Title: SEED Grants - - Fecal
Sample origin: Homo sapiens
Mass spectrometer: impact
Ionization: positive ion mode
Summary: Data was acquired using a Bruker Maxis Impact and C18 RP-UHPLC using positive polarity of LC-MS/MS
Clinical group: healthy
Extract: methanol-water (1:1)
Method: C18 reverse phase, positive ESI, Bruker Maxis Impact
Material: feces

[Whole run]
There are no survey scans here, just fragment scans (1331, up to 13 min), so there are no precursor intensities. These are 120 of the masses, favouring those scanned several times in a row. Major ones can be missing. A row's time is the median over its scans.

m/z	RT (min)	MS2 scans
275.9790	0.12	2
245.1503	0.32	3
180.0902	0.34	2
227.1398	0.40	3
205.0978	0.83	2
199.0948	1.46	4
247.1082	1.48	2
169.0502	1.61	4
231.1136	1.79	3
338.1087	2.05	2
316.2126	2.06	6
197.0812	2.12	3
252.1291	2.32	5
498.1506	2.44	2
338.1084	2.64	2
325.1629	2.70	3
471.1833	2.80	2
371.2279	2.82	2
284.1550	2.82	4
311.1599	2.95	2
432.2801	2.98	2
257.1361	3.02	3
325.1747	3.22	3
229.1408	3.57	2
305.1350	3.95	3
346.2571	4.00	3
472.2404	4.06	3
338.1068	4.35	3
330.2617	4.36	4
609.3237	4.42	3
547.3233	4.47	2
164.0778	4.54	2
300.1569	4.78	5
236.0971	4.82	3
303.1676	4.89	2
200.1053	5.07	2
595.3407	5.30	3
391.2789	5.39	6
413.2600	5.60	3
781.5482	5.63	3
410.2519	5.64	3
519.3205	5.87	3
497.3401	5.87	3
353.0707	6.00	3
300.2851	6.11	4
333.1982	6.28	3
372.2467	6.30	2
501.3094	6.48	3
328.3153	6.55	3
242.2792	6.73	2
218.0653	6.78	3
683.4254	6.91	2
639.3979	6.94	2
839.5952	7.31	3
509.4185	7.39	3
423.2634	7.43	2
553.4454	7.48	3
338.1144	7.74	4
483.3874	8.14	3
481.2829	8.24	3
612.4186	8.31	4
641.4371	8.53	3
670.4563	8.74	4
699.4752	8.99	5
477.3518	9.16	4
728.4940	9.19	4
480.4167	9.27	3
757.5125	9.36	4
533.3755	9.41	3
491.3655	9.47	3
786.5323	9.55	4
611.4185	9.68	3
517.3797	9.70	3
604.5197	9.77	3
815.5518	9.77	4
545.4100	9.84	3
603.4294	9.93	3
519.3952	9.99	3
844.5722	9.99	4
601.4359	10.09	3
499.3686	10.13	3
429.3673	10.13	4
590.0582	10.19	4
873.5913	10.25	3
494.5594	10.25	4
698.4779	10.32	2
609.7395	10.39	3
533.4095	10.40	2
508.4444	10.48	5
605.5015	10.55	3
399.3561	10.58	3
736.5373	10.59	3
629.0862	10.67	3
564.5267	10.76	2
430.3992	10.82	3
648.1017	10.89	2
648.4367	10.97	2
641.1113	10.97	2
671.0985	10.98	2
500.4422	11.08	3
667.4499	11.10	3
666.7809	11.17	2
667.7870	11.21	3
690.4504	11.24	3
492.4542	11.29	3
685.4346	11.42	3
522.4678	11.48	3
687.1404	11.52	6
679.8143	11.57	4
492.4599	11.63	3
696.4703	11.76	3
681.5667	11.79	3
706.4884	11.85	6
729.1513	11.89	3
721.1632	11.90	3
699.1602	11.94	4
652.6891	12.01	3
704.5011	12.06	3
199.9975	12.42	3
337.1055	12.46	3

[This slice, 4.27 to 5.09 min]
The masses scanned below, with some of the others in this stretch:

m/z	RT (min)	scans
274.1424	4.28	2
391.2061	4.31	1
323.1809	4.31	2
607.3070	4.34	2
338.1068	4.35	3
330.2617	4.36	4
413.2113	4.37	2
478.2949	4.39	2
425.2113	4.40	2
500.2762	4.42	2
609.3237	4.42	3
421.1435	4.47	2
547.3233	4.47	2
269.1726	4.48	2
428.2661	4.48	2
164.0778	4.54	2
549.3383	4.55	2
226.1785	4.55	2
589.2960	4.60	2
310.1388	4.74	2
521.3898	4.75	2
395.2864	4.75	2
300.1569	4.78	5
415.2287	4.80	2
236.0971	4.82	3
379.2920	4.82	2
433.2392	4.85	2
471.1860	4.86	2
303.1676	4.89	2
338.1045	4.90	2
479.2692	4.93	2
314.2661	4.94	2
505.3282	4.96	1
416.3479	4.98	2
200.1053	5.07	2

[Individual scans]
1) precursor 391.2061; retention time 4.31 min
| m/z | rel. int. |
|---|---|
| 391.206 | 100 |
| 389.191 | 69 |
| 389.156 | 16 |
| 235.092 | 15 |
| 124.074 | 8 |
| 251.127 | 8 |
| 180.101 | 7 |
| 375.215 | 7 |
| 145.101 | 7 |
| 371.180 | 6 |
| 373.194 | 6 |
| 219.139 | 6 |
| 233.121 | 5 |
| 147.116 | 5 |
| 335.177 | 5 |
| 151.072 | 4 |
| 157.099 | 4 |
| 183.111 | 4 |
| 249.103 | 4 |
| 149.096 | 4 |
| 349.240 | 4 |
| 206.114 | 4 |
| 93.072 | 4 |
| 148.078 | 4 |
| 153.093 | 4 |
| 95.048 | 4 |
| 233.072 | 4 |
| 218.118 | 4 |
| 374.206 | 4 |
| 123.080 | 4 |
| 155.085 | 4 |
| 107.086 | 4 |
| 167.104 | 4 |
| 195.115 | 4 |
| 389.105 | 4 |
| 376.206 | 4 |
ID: Ion formula probably C20H32NaO6+. A better scan would help confirm this.

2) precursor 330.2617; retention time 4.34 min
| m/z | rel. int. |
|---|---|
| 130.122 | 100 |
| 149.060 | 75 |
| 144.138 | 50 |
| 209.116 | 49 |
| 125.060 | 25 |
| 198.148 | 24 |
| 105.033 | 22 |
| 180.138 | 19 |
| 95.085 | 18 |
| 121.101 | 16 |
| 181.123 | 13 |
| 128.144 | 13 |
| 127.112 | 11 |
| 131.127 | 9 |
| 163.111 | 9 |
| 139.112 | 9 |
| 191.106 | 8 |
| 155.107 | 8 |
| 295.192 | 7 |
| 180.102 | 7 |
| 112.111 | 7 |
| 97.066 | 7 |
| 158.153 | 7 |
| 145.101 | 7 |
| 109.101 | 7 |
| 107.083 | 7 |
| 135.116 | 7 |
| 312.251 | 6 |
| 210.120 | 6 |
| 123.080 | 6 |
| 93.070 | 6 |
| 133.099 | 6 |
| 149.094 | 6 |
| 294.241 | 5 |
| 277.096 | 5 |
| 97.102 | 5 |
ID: Ion formula probably C18H36NO4+. A better scan would help confirm this. (p = 0.75).
Fragment ions:
312.251 C18H34NO3+ loss of H2O
294.241 C18H32NO2+ loss of 2 H2O
198.148 C11H20NO2+
181.123 C11H17O2+
180.138 C11H18NO+
180.102 C10H14NO2+
163.111 C11H15O+
158.153 C9H20NO+
155.107 C9H15O2+
149.060 C9H9O2+
145.101 C11H13+
144.138 C8H18NO+
139.112 C9H15O+
135.116 C10H15+
130.122 C7H16NO+
128.144 C8H18N+
127.112 C8H15O+
125.060 C7H9O2+
123.080 C8H11O+
121.101 C9H13+
112.111 C7H14N+
109.101 C8H13+
105.033 C7H5O+
97.102 C7H13+
97.066 C6H9O+
95.085 C7H11+
93.070 C7H9+

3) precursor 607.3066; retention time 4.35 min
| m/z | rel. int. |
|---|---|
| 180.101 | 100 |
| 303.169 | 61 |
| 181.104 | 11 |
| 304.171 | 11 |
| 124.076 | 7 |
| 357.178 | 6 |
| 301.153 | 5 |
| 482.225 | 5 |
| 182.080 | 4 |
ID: C33H43N4O7+; most likely C33H42N4O7 as [M+H]+. No structure assigned. (p = 0.76).
Fragment ions:
357.178 C15H25N4O6+
124.076 C7H10NO+

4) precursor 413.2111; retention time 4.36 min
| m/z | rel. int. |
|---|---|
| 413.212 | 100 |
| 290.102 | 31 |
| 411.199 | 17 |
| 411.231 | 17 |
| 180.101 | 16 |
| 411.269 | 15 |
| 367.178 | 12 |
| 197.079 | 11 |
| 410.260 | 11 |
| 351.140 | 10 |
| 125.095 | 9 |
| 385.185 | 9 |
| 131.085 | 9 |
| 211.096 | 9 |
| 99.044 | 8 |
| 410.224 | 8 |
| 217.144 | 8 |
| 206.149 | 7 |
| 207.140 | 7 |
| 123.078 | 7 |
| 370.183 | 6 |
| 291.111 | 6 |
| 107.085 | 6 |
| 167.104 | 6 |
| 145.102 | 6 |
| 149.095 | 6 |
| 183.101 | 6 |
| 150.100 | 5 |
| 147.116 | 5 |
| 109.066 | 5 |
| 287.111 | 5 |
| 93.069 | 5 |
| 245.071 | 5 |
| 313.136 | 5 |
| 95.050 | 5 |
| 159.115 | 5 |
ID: Ion formula probably C19H34NaO8+. This ion alone may not settle the call. (p = 0.59).
Fragment ions:
413.212 precursor
385.185 C17H30NaO8+ loss of C2H4
367.178 C17H28NaO7+ loss of C2H6O
291.111 C12H19O8+
217.144 C11H21O4+
207.140 C13H19O2+
197.079 C8H14NaO4+
167.104 C8H16NaO2+
145.102 C11H13+
123.078 C6H12NaO+
109.066 C7H9O+
99.044 C5H7O2+
95.050 C6H7O+

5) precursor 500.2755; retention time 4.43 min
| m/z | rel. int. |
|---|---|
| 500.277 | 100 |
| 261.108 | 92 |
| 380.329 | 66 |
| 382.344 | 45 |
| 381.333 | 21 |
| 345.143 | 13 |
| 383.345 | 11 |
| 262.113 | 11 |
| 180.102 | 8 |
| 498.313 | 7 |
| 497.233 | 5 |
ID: Ion formula probably C27H43NNaO4S+. A better scan would help confirm this. (p = 0.68).
Fragment ions:
500.277 precursor
380.329 C25H43NNa+
261.108 C13H18NaO4+

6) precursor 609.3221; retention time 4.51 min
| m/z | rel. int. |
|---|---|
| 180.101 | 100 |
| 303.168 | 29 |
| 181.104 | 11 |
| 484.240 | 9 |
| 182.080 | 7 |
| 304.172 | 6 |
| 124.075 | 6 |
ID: C33H45N4O7+; most likely C33H44N4O7 as [M+H]+. No structure assigned. A better scan would help confirm this. (p = 0.71).
Fragment ions:
484.240 C27H34NO7+
124.075 C7H10NO+
Ranked candidates for C33H44N4O7 [M+H]+:
CCC1=C(C)C(Cc2[nH]c(Cc3[nH]c(CC4NC(=O)C(C)=C4CCO)c(C)c3CCC(=O)O)c(CCC(=O)O)c2C)NC1=O (19%)
CC=C1C(=O)NC(Cc2[nH]c(Cc3[nH]c(=CC4NC(=O)C(C)C4CC)c(=CO)c3CCC(=O)O)c(CCC(=O)O)c2C)C1C (3%)
CCC1C(=O)NC(Cc2[nH]c(Cc3[nH]c(C=C4NC(=O)C(C)C4CC)c(C)c3CCC(=O)O)c(CCC(=O)O)c2C)C1=CO (3%)
none of these (75%)

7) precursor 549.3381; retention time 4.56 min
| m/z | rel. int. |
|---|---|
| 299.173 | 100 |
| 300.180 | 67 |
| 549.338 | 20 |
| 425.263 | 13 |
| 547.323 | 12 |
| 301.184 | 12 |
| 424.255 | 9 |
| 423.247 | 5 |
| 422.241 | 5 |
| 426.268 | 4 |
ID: Ion formula probably C32H43N4O4+. What was isolated is the M+2 isotope of that ion. (p = 0.52)

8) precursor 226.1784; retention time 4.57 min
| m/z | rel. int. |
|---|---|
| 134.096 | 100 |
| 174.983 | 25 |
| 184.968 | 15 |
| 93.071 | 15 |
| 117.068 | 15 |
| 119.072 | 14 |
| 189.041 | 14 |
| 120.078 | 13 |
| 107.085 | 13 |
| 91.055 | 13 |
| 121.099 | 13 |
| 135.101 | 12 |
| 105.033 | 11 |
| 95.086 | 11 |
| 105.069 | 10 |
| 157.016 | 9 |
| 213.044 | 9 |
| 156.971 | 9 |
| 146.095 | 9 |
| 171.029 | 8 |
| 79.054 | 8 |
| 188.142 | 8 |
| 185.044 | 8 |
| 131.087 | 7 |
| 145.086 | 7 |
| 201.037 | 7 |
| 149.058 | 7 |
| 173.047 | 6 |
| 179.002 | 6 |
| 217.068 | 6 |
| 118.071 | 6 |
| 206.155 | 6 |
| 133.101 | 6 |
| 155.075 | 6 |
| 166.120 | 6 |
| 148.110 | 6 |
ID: Formula candidates: C13H24NO2+ 0.11. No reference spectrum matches.

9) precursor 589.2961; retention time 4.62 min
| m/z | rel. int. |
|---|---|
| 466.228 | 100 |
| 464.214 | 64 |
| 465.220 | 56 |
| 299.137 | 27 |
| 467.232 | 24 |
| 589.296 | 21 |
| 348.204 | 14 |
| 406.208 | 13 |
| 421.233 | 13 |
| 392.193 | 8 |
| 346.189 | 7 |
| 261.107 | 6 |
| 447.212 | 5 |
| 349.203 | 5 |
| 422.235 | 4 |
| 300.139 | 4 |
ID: C33H41N4O6+; most likely C33H40N4O6 as [M+H]+. No structure assigned. (p = 0.86).
Fragment ions:
466.228 C27H32NO6+
447.212 C30H27N2O2+
261.107 C10H17N2O6+
Ranked candidates for C33H40N4O6 [M+H]+:
CC=C1C(=CC2=NC(=Cc3[nH]c(CC4NC(=O)C(CC)=C4C)c(C)c3CCC(=O)O)C(CCC(=O)O)=C2C)NC(=O)C1C (in silico) (13%)
none of these (87%)

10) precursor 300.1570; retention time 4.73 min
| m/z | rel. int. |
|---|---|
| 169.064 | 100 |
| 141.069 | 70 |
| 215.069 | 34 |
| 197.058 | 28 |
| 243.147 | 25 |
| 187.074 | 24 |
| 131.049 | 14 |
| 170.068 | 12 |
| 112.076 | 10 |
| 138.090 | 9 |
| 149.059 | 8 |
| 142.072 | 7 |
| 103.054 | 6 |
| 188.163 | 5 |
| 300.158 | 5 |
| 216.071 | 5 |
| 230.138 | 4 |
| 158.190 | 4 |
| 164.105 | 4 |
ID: [M+H]+ of C18H21NO3; best candidate, uncertain: O=C(C=CC=CC=Cc1ccc(O)c(O)c1)N1CCCCC1. (p = 0.68).
Fragment ions:
300.158 precursor
215.069 C13H11O3+ loss of C5H11N
197.058 C13H9O2+
187.074 C12H11O2+
169.064 C12H9O+
149.059 C9H9O2+
141.069 C11H9+
138.090 C8H12NO+
131.049 C9H7O+
112.076 C6H10NO+
103.054 C8H7+
Ranked candidates for C18H21NO3 [M+H]+:
O=C(C=CC=CC=Cc1ccc(O)c(O)c1)N1CCCCC1 (68%)
none of these (32%)

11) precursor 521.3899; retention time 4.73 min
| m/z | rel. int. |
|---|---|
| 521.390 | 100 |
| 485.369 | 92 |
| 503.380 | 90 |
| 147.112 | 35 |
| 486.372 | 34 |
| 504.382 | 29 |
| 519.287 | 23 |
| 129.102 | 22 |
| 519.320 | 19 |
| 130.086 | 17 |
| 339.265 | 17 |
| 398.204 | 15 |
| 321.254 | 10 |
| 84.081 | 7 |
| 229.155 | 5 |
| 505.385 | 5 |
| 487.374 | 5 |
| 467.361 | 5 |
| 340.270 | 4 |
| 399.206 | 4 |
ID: Ion formula probably C30H53N2O5+. The call may need more than this one scan.

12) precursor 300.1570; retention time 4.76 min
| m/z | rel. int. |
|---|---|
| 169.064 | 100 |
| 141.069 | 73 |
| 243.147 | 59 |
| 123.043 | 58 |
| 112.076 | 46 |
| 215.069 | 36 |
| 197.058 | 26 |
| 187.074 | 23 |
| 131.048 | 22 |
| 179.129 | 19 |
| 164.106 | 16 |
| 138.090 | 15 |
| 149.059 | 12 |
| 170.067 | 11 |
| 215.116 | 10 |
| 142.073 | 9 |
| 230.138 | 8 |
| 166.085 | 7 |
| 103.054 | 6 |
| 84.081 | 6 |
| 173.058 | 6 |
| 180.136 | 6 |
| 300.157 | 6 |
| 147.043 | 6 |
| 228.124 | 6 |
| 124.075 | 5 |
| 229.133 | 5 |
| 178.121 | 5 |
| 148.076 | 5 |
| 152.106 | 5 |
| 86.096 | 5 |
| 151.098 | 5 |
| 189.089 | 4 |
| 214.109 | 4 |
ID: [M+H]+ of C18H21NO3; best candidate, uncertain: O=C(C=CC=CC=Cc1ccc(O)c(O)c1)N1CCCCC1. (p = 0.53).
Fragment ions:
300.157 precursor
215.069 C13H11O3+ loss of C5H11N
197.058 C13H9O2+
169.064 C12H9O+
166.085 C9H12NO2+
164.106 C10H14NO+
152.106 C9H14NO+
149.059 C9H9O2+
148.076 C9H10NO+
147.043 C9H7O2+
141.069 C11H9+
138.090 C8H12NO+
131.048 C9H7O+
124.075 C7H10NO+
123.043 C7H7O2+
112.076 C6H10NO+
103.054 C8H7+
86.096 C5H12N+
84.081 C5H10N+
Ranked candidates for C18H21NO3 [M+H]+:
O=C(C=CC=CC=Cc1ccc(O)c(O)c1)N1CCCCC1 (53%)
none of these (47%)

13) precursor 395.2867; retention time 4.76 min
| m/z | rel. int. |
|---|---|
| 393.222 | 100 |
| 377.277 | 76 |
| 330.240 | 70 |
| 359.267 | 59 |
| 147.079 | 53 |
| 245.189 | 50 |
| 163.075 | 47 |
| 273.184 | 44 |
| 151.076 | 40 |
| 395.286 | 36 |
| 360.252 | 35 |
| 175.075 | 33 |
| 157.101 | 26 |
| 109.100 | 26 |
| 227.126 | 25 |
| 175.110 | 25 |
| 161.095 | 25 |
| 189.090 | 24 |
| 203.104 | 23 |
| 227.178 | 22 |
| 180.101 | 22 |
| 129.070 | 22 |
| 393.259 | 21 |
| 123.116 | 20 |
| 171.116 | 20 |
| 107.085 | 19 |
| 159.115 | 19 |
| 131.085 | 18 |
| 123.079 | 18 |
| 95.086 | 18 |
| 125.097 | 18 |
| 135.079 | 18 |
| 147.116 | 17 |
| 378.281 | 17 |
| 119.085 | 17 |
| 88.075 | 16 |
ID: Losses from the precursor: H2O to 377.277, H2O + NH3 to 360.252, 2 H2O to 359.267. Fragments with one fitting formula: 88.075 C4H10NO+. Formula: undetermined. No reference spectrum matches.

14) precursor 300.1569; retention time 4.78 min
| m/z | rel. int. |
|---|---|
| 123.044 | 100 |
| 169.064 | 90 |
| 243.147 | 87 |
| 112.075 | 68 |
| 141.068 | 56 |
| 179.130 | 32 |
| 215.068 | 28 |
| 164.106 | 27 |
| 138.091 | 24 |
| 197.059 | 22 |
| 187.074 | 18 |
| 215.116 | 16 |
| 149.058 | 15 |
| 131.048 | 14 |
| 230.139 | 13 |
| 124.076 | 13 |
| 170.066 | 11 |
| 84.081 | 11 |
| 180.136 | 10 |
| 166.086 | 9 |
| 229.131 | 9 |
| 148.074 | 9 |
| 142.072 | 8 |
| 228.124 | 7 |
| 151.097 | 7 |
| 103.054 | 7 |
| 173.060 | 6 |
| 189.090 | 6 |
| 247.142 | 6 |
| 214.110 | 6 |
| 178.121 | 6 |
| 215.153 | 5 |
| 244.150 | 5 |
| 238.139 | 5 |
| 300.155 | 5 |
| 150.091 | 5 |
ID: [M+H]+ of C18H21NO3; best candidate, uncertain: O=C(C=CC=CC=Cc1ccc(O)c(O)c1)N1CCCCC1. (p = 0.61).
Fragment ions:
197.059 C13H9O2+
189.090 C12H13O2+
187.074 C12H11O2+
178.121 C11H16NO+
173.060 C11H9O2+
169.064 C12H9O+
166.086 C9H12NO2+
164.106 C10H14NO+
150.091 C9H12NO+
149.058 C9H9O2+
148.074 C9H10NO+
138.091 C8H12NO+
131.048 C9H7O+
124.076 C7H10NO+
123.044 C7H7O2+
112.075 C6H10NO+
103.054 C8H7+
84.081 C5H10N+
Ranked candidates for C18H21NO3 [M+H]+:
O=C(C=CC=CC=Cc1ccc(O)c(O)c1)N1CCCCC1 (61%)
none of these (39%)

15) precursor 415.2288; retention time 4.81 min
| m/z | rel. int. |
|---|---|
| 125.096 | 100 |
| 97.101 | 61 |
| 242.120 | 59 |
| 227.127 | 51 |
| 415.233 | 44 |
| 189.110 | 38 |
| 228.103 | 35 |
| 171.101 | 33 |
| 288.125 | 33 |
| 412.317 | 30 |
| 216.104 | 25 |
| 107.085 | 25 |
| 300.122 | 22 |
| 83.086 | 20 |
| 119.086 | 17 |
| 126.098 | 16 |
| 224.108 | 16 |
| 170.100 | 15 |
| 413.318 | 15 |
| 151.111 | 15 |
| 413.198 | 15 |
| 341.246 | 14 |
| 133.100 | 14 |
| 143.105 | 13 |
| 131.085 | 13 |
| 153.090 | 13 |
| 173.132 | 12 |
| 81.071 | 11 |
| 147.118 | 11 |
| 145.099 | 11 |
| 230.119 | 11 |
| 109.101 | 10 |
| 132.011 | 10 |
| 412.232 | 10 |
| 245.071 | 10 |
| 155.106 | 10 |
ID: Ion formula probably C21H35O8+. A better scan would help confirm this. (p = 0.83).
Fragment ions:
415.233 precursor
227.127 C12H19O4+
173.132 C13H17+
171.101 C9H15O3+
155.106 C9H15O2+
153.090 C9H13O2+
151.111 C10H15O+
147.118 C11H15+
143.105 C8H15O2+
133.100 C10H13+
131.085 C10H11+
125.096 C8H13O+
119.086 C9H11+
109.101 C8H13+
107.085 C8H11+
97.101 C7H13+
83.086 C6H11+
81.071 C6H9+

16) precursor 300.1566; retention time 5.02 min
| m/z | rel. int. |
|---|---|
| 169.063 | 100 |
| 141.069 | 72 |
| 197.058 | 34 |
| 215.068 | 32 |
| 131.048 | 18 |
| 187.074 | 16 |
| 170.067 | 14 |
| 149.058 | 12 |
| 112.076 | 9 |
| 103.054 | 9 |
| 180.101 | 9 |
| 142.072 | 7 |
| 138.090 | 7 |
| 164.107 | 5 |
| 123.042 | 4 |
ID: Formula candidates: C13H22N3O5+ 0.25. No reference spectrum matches.

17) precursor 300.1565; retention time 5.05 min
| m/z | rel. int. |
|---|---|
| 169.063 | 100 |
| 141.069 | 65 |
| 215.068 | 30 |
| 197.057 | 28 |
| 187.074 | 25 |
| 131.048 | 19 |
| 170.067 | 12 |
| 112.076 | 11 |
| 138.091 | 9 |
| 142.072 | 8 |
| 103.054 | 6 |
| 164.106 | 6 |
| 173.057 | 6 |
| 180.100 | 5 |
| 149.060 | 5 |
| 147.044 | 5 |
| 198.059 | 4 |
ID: [M+H]+ of C18H21NO3; best candidate, uncertain: O=C(C=CC=CC=Cc1ccc(O)c(O)c1)N1CCCCC1. (p = 0.68).
Fragment ions:
187.074 C12H11O2+
169.063 C12H9O+
164.106 C10H14NO+
149.060 C9H9O2+
147.044 C9H7O2+
141.069 C11H9+
138.091 C8H12NO+
131.048 C9H7O+
112.076 C6H10NO+
103.054 C8H7+
Ranked candidates for C18H21NO3 [M+H]+:
O=C(C=CC=CC=Cc1ccc(O)c(O)c1)N1CCCCC1 (68%)
none of these (32%)

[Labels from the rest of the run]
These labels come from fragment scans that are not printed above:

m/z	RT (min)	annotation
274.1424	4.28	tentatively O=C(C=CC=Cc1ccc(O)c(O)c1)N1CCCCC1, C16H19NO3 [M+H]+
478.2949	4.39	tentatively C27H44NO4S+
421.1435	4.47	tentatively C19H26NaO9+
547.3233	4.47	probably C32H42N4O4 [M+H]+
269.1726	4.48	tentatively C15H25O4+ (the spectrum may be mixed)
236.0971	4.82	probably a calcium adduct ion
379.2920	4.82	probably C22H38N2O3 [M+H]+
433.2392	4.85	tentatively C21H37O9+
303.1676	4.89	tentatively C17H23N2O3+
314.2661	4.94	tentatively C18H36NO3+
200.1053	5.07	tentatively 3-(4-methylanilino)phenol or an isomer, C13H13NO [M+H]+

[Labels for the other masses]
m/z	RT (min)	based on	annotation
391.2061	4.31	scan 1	tentatively C20H32NaO6+
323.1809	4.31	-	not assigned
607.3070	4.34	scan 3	probably C33H42N4O7 [M+H]+
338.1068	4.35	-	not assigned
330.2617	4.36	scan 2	tentatively C18H36NO4+
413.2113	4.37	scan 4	tentatively C19H34NaO8+
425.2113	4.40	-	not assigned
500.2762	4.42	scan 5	tentatively C27H43NNaO4S+
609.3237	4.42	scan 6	probably C33H44N4O7 [M+H]+
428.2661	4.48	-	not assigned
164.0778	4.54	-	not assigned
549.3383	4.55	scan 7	perhaps an isotope peak of C32H43N4O4+
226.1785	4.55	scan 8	not assigned
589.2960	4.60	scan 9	probably C33H40N4O6 [M+H]+
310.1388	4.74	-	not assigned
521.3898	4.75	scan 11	tentatively C30H53N2O5+
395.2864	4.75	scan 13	not assigned
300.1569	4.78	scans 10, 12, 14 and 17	tentatively O=C(C=CC=CC=Cc1ccc(O)c(O)c1)N1CCCCC1, C18H21NO3 [M+H]+
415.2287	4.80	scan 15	tentatively C21H35O8+
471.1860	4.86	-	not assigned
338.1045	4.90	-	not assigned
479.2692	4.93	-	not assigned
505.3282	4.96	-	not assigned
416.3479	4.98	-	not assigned